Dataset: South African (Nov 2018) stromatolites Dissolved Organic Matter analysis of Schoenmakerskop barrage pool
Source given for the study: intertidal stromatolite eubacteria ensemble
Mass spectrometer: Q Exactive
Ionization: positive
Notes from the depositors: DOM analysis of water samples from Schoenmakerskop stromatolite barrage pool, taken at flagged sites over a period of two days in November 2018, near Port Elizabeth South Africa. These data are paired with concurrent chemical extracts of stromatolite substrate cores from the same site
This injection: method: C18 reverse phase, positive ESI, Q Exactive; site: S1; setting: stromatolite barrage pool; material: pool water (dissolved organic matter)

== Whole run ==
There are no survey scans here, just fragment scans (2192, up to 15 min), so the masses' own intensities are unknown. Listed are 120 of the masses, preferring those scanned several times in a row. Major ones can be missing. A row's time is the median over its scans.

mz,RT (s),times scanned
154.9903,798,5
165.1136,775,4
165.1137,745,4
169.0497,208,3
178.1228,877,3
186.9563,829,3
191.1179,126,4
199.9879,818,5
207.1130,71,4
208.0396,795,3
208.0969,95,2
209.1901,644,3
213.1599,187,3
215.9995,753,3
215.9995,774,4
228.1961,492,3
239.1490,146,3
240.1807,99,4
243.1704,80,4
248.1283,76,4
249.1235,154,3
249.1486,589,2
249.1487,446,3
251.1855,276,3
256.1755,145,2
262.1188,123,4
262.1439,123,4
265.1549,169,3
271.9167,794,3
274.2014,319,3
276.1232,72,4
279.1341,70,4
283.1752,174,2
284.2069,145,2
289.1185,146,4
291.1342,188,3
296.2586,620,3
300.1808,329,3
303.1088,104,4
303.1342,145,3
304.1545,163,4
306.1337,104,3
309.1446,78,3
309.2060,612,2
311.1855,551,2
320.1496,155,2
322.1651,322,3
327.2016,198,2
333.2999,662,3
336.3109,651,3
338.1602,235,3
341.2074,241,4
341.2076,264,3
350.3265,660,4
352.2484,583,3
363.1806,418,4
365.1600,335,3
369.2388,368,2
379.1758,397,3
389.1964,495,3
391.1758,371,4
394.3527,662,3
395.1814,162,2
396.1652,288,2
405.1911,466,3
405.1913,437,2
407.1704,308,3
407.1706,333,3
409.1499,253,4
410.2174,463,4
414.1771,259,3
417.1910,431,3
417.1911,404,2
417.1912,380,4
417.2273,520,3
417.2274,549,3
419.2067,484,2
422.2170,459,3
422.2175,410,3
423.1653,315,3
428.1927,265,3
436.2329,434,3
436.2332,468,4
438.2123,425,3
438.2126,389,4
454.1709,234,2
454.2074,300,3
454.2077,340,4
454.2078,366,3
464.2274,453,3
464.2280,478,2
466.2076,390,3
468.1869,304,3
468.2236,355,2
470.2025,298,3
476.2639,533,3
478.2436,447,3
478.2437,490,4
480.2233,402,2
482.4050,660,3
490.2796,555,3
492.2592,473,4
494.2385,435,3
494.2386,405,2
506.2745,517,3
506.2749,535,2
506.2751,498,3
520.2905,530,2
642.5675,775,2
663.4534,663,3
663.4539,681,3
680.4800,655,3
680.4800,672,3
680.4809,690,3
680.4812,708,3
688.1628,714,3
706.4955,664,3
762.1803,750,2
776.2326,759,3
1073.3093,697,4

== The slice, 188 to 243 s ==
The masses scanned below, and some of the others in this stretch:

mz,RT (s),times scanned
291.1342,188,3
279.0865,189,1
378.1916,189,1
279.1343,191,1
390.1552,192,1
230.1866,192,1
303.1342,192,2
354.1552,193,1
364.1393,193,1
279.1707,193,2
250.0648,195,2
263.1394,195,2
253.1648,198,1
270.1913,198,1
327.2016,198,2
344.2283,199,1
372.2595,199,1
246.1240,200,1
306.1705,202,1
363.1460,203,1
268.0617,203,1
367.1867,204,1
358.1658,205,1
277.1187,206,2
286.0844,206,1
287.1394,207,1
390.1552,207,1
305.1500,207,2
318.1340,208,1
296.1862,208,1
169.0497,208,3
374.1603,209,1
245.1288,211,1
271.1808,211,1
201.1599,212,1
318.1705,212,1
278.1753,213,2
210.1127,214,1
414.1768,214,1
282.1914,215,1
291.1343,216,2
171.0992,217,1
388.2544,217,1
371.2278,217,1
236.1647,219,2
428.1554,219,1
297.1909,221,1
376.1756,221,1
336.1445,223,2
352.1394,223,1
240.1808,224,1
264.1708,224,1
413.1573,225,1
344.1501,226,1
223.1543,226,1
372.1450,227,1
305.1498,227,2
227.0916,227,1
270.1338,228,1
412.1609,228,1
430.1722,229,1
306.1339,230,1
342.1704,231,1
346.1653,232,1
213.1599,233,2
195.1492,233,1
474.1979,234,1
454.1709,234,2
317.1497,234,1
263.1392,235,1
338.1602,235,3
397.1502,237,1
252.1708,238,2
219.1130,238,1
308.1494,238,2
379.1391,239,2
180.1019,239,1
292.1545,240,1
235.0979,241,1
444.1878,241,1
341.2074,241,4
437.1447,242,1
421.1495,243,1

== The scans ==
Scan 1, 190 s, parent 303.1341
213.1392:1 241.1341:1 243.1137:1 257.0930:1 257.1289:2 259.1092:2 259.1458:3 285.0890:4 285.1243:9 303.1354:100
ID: Composition C16H19N2O4+; not identified further. (p = 0.98).
Assigned peaks:
- 303.1354: C16H19N2O4+ precursor
- 285.1243: C16H17N2O3+ (loss of H2O)
- 257.1289: C15H17N2O2+ (loss of CH2O2)
- 257.0930: C14H13N2O3+ (loss of C2H6O)
- 243.1137: C14H15N2O2+ (loss of C2H4O2)
- 241.1341: C15H17N2O+ (loss of CH2O3)
- 213.1392: C14H17N2+ (loss of C2H2O4)

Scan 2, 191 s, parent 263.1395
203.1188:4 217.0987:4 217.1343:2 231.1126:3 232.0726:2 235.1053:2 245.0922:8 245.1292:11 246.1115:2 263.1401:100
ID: Composition C14H19N2O3+; not identified further. (p = 0.99).
Assigned peaks:
- 263.1401: C14H19N2O3+ precursor
- 246.1115: C14H16NO3+ (loss of NH3)
- 245.1292: C14H17N2O2+ (loss of H2O)
- 231.1126: C13H15N2O2+ (loss of CH4O)
- 217.1343: C13H17N2O+ (loss of CH2O2)
- 203.1188: C12H15N2O+ (loss of C2H4O2)

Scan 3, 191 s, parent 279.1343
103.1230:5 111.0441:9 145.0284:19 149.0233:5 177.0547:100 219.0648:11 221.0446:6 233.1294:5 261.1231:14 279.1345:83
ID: C14H19N2O4+; most likely C14H18N2O4 as [M+H]+. No structure assigned. (p = 0.78).
Assigned peaks:
- 279.1345: C14H19N2O4+ precursor
- 261.1231: C14H17N2O3+ (loss of H2O)
- 233.1294: C13H17N2O2+ (loss of CH2O2)
- 219.0648: C12H11O4+ (loss of C2H8N2)
- 177.0547: C10H9O3+
- 149.0233: C8H5O3+
- 145.0284: C9H5O2+
- 111.0441: C6H7O2+

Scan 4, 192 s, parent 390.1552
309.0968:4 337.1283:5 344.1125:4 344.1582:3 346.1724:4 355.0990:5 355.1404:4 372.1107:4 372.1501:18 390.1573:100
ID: Mass differences fit C2H6O to 344.1125. No confident formula. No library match.

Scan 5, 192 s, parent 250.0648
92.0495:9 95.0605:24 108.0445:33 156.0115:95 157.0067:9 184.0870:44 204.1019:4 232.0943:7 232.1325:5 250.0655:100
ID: Level 2: Sulfapyridine | C11H11N3O2S | [M+H]+ | O=S(=O)(Nc1ccccn1)c1ccc(N)cc1. Class: Benzenoids > Benzene and substituted derivatives.
Assigned peaks:
- 250.0655: C11H12N3O2S+ precursor
- 184.0870: C11H10N3+ (loss of H2O2S)
- 157.0067: C5H5N2O2S+ (piece *S(=O)(=O)Nc1ccccn1)
- 156.0115: C6H6NO2S+ (piece *S(=O)(=O)c1ccc(N)cc1)
- 108.0445: C6H6NO+
- 95.0605: C5H7N2+ (piece *Nc1ccccn1)
- 92.0495: C6H6N+ (piece *c1ccc(N)cc1)

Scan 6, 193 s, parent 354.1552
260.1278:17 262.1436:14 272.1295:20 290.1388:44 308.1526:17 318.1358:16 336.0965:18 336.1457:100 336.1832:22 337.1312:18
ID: Best ion formula, uncertain: C17H24NO7+. This scan alone may not settle the call.

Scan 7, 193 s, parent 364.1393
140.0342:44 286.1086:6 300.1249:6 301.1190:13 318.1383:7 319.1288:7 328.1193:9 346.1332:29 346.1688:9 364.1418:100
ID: Low-mass fragments fit 140.0342 C6H6NO3+. No confident formula. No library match.

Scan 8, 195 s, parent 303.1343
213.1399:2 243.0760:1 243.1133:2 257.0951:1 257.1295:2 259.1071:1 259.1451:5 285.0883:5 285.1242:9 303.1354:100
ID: Composition C16H19N2O4+; not identified further. (p = 0.98).
Assigned peaks:
- 303.1354: C16H19N2O4+ precursor
- 285.1242: C16H17N2O3+ (loss of H2O)
- 259.1451: C15H19N2O2+ (loss of CO2)
- 259.1071: C14H15N2O3+ (loss of C2H4O)
- 243.1133: C14H15N2O2+ (loss of C2H4O2)
- 243.0760: C13H11N2O3+ (loss of C3H8O)

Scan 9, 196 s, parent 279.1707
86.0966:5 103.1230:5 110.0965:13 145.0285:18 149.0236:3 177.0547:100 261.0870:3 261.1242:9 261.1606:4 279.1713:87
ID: Tentatively Feruloylcadaverine, COc1cc(C=CC(=O)NCCCCCN)ccc1O (C15H22N2O3, [M+H]+). (p = 0.63). Class: Cinnamic acids and derivatives.
Assigned peaks:
- 279.1713: C15H23N2O3+ precursor
- 177.0547: C10H9O3+
- 145.0285: C9H5O2+
- 110.0965: C7H12N+
- 103.1230: C5H15N2+
- 86.0966: C5H12N+
Chance of each structure for C15H22N2O3 [M+H]+:
- 0.63 Feruloylcadaverine, COc1cc(C=CC(=O)NCCCCCN)ccc1O
- 0.37 something else

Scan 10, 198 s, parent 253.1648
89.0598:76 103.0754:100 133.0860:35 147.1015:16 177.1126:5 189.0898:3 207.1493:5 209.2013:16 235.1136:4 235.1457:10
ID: Candidate ion formulas, none certain: C11H25O6+, score 0.71. The first would be C11H24O6 as [M+H]+. Assuming C11H25O6+: peaks explained: 177.1126 C8H17O4+, 147.1015 C7H15O3+, 133.0860 C6H13O3+, 103.0754 C5H11O2+, 89.0598 C4H9O2+. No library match.

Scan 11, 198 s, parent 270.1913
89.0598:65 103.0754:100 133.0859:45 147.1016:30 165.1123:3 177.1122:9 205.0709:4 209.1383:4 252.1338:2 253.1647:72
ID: 2,5,8,11,14-Pentaoxahexadecan-16-ol, COCCOCCOCCOCCOCCO; C11H24O6, [M+NH4]+. No standard was run. (p = 0.95). Class: Organooxygen compounds.
Assigned peaks:
- 253.1647: C11H25O6+ (loss of NH3)
- 177.1122: C8H17O4+
- 147.1016: C7H15O3+ (piece *CCOCCOCCOC)
- 133.0859: C6H13O3+
- 103.0754: C5H11O2+ (piece *CCOCCOC)
- 89.0598: C4H9O2+
Chance of each structure for C11H24O6 [M+NH4]+:
- 0.95 2,5,8,11,14-Pentaoxahexadecan-16-ol, COCCOCCOCCOCCOCCO
- 0.05 something else

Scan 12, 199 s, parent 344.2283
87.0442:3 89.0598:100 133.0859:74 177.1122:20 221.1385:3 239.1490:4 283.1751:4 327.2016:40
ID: Likely heptaethylene glycol, OCCOCCOCCOCCOCCOCCOCCO (C14H30O8, [M+NH4]+). (p = 0.80). Class: Organooxygen compounds.
Assigned peaks:
- 327.2016: C14H31O8+ (loss of NH3)
- 177.1122: C8H17O4+ (piece *CCOCCOCCOCCO)
- 133.0859: C6H13O3+ (piece *CCOCCOCCO)
- 89.0598: C4H9O2+ (piece *CCOCCO)
Chance of each structure for C14H30O8 [M+NH4]+:
- 0.80 heptaethylene glycol, OCCOCCOCCOCCOCCOCCOCCO
- 0.20 something else

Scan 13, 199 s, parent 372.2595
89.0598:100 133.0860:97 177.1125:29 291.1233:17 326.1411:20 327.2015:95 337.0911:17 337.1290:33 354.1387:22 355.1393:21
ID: C16H38NO8+; most likely C16H34O8 as [M+NH4]+. No structure assigned. This scan alone may not settle the call. (p = 0.74).
Assigned peaks:
- 327.2015: C14H31O8+ (loss of C2H7N)
- 177.1125: C8H17O4+
- 133.0860: C6H13O3+
- 89.0598: C4H9O2+
Chance of each structure for C16H34O8 [M+NH4]+:
- 0.10 CCOCCOCCOCCOCCOCCOCCOCCO
- 0.90 something else

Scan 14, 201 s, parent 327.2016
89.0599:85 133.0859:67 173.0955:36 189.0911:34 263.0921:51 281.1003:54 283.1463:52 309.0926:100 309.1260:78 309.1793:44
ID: Comes out with scan 12, and together they fit one molecule, C14H30O8, as [M+NH4]+ there and [M+H]+ here. That would make the ion C14H31O8+.

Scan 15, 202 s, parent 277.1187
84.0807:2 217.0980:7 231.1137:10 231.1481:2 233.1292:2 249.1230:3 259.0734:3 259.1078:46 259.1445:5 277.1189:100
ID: Composition C14H17N2O4+; not identified further. (p = 1.00).
Assigned peaks:
- 277.1189: C14H17N2O4+ precursor
- 259.1078: C14H15N2O3+ (loss of H2O)
- 249.1230: C13H17N2O3+ (loss of CO)
- 233.1292: C13H17N2O2+ (loss of CO2)
- 231.1137: C13H15N2O2+ (loss of CH2O2)
- 217.0980: C12H13N2O2+ (loss of C2H4O2)

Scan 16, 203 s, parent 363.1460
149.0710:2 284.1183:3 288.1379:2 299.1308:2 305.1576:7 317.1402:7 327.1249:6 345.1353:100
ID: Mass differences fit H2O to 345.1353. Candidate ion formulas, none certain: C20H19N4O3+, score 0.20; C19H24ClN2O3+, score 0.17. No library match.

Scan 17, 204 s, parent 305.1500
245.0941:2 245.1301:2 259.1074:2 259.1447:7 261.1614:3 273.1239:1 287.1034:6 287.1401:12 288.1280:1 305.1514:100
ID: Mass differences fit H2O to 287.1401, CH4O to 273.1239, CH2O2 to 259.1447, C2H6O to 259.1074. No confident formula. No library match.

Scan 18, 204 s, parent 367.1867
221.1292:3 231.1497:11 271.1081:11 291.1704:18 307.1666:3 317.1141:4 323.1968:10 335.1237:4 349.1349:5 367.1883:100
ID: Mass differences fit CO2 to 323.1968, C6H10O4 to 221.1292. Candidate ion formulas, none certain: C18H27N2O6+, score 0.83. The first would be C18H26N2O6 as [M+H]+. Assuming C18H27N2O6+: assigned product ions: 323.1968 C17H27N2O4+, 291.1704 C16H23N2O3+, 271.1081 C15H15N2O3+, 231.1497 C14H19N2O+, 221.1292 C12H17N2O2+. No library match.

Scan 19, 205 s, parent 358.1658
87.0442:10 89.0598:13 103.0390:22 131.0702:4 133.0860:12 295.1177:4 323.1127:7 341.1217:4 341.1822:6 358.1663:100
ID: Low-mass fragments fit 133.0860 C6H13O3+, 131.0702 C6H11O3+, 103.0390 C4H7O3+, 89.0598 C4H9O2+, 87.0442 C4H7O2+. Candidate ion formulas, none certain: C20H24NO5+, score 0.25. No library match.

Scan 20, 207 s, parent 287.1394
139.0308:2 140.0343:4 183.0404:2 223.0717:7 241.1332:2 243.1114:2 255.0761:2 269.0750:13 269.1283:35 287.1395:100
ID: C16H19N2O3+; most likely C16H18N2O3 as [M+H]+. No structure assigned. (p = 0.78).
Assigned peaks:
- 287.1395: C16H19N2O3+ precursor
- 269.1283: C16H17N2O2+ (loss of H2O)
- 241.1332: C15H17N2O+ (loss of CH2O2)
- 140.0343: C6H6NO3+

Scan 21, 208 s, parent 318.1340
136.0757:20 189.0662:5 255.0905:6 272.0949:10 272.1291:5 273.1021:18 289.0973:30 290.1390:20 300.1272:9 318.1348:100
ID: Best ion formula, uncertain: C17H20NO5+.

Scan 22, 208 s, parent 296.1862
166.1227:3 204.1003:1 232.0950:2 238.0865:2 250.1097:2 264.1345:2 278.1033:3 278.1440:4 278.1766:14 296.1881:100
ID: Mass differences fit H2O to 278.1766. Low-mass fragments fit 166.1227 C10H16NO+. No confident formula. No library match.

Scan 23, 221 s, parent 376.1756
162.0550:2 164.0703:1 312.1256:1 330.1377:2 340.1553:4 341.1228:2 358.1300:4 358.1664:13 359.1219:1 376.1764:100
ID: Best ion formula, uncertain: C20H26NO6+.

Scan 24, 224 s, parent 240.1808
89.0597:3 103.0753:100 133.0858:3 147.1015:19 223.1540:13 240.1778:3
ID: Tetraglyme, COCCOCCOCCOCCOC; C10H22O5, [M+NH4]+. No standard was run. (p = 0.97). Class: Organooxygen compounds.
Assigned peaks:
- 240.1778: C10H26NO5+ precursor
- 223.1540: C10H23O5+ (loss of NH3)
- 147.1015: C7H15O3+ (piece *CCOCCOCCOC)
- 103.0753: C5H11O2+ (piece *CCOCCOC)
Chance of each structure for C10H22O5 [M+NH4]+:
- 0.97 Tetraglyme, COCCOCCOCCOCCOC
- 0.03 something else

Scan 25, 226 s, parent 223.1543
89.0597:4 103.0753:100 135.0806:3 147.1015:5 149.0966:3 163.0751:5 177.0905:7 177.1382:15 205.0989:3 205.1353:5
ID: Elutes with scan 24, and the two masses fit one molecule, C10H22O5, as [M+NH4]+ there and [M+H]+ here. Tentatively Tetraglyme, COCCOCCOCCOCCOC or a related isomer (C10H22O5, [M+H]+). (p = 0.52). Class: Organooxygen compounds.
Assigned peaks:
- 147.1015: C7H15O3+ (loss of C3H8O2)
- 103.0753: C5H11O2+
Chance of each structure for C10H22O5 [M+H]+:
- 0.28 Tetraglyme, COCCOCCOCCOCCOC
- 0.72 something else

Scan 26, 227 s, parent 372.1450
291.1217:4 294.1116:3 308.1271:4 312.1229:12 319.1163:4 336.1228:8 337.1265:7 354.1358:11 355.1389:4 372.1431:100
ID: C20H22NO6+; most likely C20H21NO6 as [M+H]+. No structure assigned. (p = 0.82).
Assigned peaks:
- 372.1431: C20H22NO6+ precursor
- 336.1228: C20H18NO4+ (loss of 2 H2O)
- 312.1229: C18H18NO4+ (loss of C2H4O2)
- 308.1271: C19H18NO3+ (loss of CH2O2 + H2O)
- 294.1116: C18H16NO3+ (loss of C2H6O3)
- 291.1217: C16H19O5+ (loss of C4H3NO)
Chance of each structure for C20H21NO6 [M+H]+:
- 0.10 Divergolide M, CCC(C=CC(=O)O)CCC(=O)c1c(O)c(C)cc2c1C(=O)C=C(N)C2=O
- 0.90 something else

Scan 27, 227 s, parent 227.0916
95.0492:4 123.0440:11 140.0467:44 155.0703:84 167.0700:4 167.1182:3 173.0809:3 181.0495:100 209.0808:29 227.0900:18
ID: Tentatively COc1cc(C(=O)CCO)cc(OC)c1O or a related isomer (C11H14O5, [M+H]+). (p = 0.50). Class: Organooxygen compounds.
Assigned peaks:
- 227.0900: C11H15O5+ precursor
- 209.0808: C11H13O4+ (loss of H2O)
- 181.0495: C9H9O4+ (loss of C2H6O)
- 155.0703: C8H11O3+ (loss of C3H4O2)
- 140.0467: C7H8O3+•
- 123.0440: C7H7O2+
Chance of each structure for C11H14O5 [M+H]+:
- 0.40 COc1cc(C(=O)CCO)cc(OC)c1O
- 0.60 something else

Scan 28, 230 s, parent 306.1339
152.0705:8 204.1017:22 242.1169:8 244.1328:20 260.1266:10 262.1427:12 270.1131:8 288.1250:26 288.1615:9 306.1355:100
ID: Mass differences fit 2 H2O to 270.1131, CO2 to 262.1427, CH2O2 + H2O to 242.1169. Low-mass fragments fit 152.0705 C8H10NO2+. No confident formula. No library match.

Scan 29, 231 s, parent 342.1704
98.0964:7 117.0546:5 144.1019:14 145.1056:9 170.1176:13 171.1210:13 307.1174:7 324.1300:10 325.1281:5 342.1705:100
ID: Low-mass fragments fit 170.1176 C9H16NO2+, 144.1019 C7H14NO2+, 117.0546 C5H9O3+, 98.0964 C6H12N+. No confident formula. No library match.

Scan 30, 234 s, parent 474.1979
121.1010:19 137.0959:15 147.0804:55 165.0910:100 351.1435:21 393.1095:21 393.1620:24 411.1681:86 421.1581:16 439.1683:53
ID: Best ion formula, uncertain: C21H32NO11+. (p = 0.79).
Assigned peaks:
- 421.1581: C17H27NO11+•
- 393.1620: C16H27NO10+•
- 351.1435: C18H23O7+
- 165.0910: C10H13O2+
- 147.0804: C10H11O+
- 137.0959: C9H13O+
- 121.1010: C9H13+

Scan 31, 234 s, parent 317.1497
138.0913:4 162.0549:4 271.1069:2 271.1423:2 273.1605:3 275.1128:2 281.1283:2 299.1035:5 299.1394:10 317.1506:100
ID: Composition C17H21N2O4+; not identified further. This scan alone may not settle the call. (p = 0.98).
Assigned peaks:
- 317.1506: C17H21N2O4+ precursor
- 299.1394: C17H19N2O3+ (loss of H2O)
- 281.1283: C17H17N2O2+ (loss of 2 H2O)
- 273.1605: C16H21N2O2+ (loss of CO2)
- 271.1069: C15H15N2O3+ (loss of C2H6O)
- 162.0549: C9H8NO2+
- 138.0913: C8H12NO+

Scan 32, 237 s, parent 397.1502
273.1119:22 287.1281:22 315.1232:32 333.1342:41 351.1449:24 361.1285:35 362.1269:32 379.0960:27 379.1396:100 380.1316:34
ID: Mass differences fit H2O to 379.1396, 2 H2O to 361.1285, CH2O2 to 351.1449, CH2O2 + H2O to 333.1342. Candidate ion formulas, none certain: C19H25O9+, score 0.89. The first would be C19H24O9 as [M+H]+. Assuming C19H25O9+: fragment formulas: 379.1396 C19H23O8+, 361.1285 C19H21O7+, 351.1449 C18H23O7+, 333.1342 C18H21O6+, 315.1232 C18H19O5+, 287.1281 C17H19O4+, 273.1119 C16H17O4+. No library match.

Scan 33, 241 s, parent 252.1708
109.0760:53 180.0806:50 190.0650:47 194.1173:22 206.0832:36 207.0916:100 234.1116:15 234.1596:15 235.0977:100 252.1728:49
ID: Mass differences fit H2O to 234.1596. Low-mass fragments fit 109.0760 C6H9N2+. No confident formula. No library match.

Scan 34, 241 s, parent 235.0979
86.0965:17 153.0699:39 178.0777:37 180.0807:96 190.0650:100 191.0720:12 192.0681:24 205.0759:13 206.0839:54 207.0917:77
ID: Composition C14H11N4+; not identified further.

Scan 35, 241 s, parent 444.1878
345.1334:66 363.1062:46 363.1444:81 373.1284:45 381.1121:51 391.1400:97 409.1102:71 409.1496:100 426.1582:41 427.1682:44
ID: Best ion formula, uncertain: C20H30NO10+. This scan alone may not settle the call. (p = 0.85).
Assigned peaks:
- 409.1496: C20H25O9+ (loss of H2O + NH3)
- 391.1400: C20H23O8+ (loss of 2 H2O + NH3)
- 373.1284: C20H21O7+
- 363.1444: C19H23O7+
- 363.1062: C18H19O8+
- 345.1334: C19H21O6+

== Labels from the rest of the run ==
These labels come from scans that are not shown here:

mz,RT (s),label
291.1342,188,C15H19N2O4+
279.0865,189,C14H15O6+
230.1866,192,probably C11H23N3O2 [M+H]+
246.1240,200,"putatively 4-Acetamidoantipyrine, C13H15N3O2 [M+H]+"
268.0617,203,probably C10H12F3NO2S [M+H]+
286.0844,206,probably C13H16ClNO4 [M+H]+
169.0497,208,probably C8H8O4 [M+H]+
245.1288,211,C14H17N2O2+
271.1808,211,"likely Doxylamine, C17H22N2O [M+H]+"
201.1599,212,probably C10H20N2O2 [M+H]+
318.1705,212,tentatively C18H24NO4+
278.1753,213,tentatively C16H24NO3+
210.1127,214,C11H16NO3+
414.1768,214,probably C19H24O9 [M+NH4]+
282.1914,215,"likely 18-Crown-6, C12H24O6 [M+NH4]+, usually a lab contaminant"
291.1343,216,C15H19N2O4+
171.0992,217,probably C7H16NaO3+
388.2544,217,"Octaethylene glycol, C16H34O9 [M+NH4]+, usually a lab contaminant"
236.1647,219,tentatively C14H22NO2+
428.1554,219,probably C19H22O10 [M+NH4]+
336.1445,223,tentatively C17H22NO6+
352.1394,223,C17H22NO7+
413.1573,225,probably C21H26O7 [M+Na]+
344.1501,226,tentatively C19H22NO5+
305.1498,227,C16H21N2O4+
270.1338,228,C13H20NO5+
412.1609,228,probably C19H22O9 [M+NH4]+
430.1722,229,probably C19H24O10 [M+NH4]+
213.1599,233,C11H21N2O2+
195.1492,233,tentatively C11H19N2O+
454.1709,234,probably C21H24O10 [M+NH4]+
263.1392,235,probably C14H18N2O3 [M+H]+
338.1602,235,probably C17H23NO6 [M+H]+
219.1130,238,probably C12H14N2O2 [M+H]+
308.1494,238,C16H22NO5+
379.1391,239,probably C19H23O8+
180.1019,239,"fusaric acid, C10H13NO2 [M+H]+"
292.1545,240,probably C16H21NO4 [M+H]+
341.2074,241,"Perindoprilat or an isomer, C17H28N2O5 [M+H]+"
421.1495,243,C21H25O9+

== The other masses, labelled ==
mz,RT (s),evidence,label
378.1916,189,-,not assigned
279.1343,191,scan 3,probably C14H18N2O4 [M+H]+
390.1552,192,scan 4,not assigned
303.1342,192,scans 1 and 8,C16H19N2O4+
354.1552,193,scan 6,tentatively C17H24NO7+
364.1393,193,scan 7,not assigned
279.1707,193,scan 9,"tentatively Feruloylcadaverine, C15H22N2O3 [M+H]+"
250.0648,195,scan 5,"putatively Sulfapyridine, C11H11N3O2S [M+H]+, often an added standard"
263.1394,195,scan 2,C14H19N2O3+
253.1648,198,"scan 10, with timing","probably [M+H]+ of the molecule that gives 270.1913 (2,5,8,11,14-Pentaoxahexadecan-16-ol), usually a lab contaminant"
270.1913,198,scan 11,"2,5,8,11,14-Pentaoxahexadecan-16-ol, C11H24O6 [M+NH4]+, usually a lab contaminant"
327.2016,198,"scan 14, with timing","probably [M+H]+ of the molecule that gives 344.2283 (likely heptaethylene glycol), usually a lab contaminant"
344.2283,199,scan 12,"likely heptaethylene glycol, C14H30O8 [M+NH4]+, usually a lab contaminant"
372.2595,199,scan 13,probably C16H34O8 [M+NH4]+
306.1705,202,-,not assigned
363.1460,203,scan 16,not assigned
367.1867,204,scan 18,not assigned
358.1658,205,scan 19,not assigned
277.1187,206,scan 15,C14H17N2O4+
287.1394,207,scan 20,probably C16H18N2O3 [M+H]+
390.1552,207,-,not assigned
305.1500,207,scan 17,not assigned
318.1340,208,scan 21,tentatively C17H20NO5+
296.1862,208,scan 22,not assigned
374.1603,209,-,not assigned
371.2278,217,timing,"probably [M+H]+ of the molecule that gives 388.2544 (Octaethylene glycol), usually a lab contaminant"
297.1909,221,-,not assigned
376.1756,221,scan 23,tentatively C20H26NO6+
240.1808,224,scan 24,"Tetraglyme, C10H22O5 [M+NH4]+, usually a lab contaminant"
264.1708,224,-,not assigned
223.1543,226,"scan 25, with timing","probably [M+H]+ of the molecule that gives 240.1808 (Tetraglyme), usually a lab contaminant"
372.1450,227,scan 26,probably C20H21NO6 [M+H]+
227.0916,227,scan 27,"tentatively COc1cc(C(=O)CCO)cc(OC)c1O or an isomer, C11H14O5 [M+H]+"
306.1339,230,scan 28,not assigned
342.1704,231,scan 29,not assigned
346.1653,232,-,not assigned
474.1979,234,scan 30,tentatively C21H32NO11+
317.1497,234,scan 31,probably C17H21N2O4+
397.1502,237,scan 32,not assigned
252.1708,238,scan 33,not assigned
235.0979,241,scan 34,probably C14H11N4+
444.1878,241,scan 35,tentatively C20H30NO10+
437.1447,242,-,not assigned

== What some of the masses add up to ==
- At 198 s, 2 masses probably come from one molecule, 2,5,8,11,14-Pentaoxahexadecan-16-ol (C11H24O6), usually a lab contaminant: 270.1913 [M+NH4]+ and 253.1648 [M+H]+.
- At 199 s, 2 masses probably come from one molecule, likely heptaethylene glycol (C14H30O8), usually a lab contaminant: 344.2283 [M+NH4]+ and 327.2016 [M+H]+.
- At 217 s, 2 masses probably come from one molecule, Octaethylene glycol (C16H34O9), usually a lab contaminant: 388.2544 [M+NH4]+ and 371.2278 [M+H]+.
- At 224 s, 2 masses probably come from one molecule, Tetraglyme (C10H22O5), usually a lab contaminant: 240.1808 [M+NH4]+ and 223.1543 [M+H]+.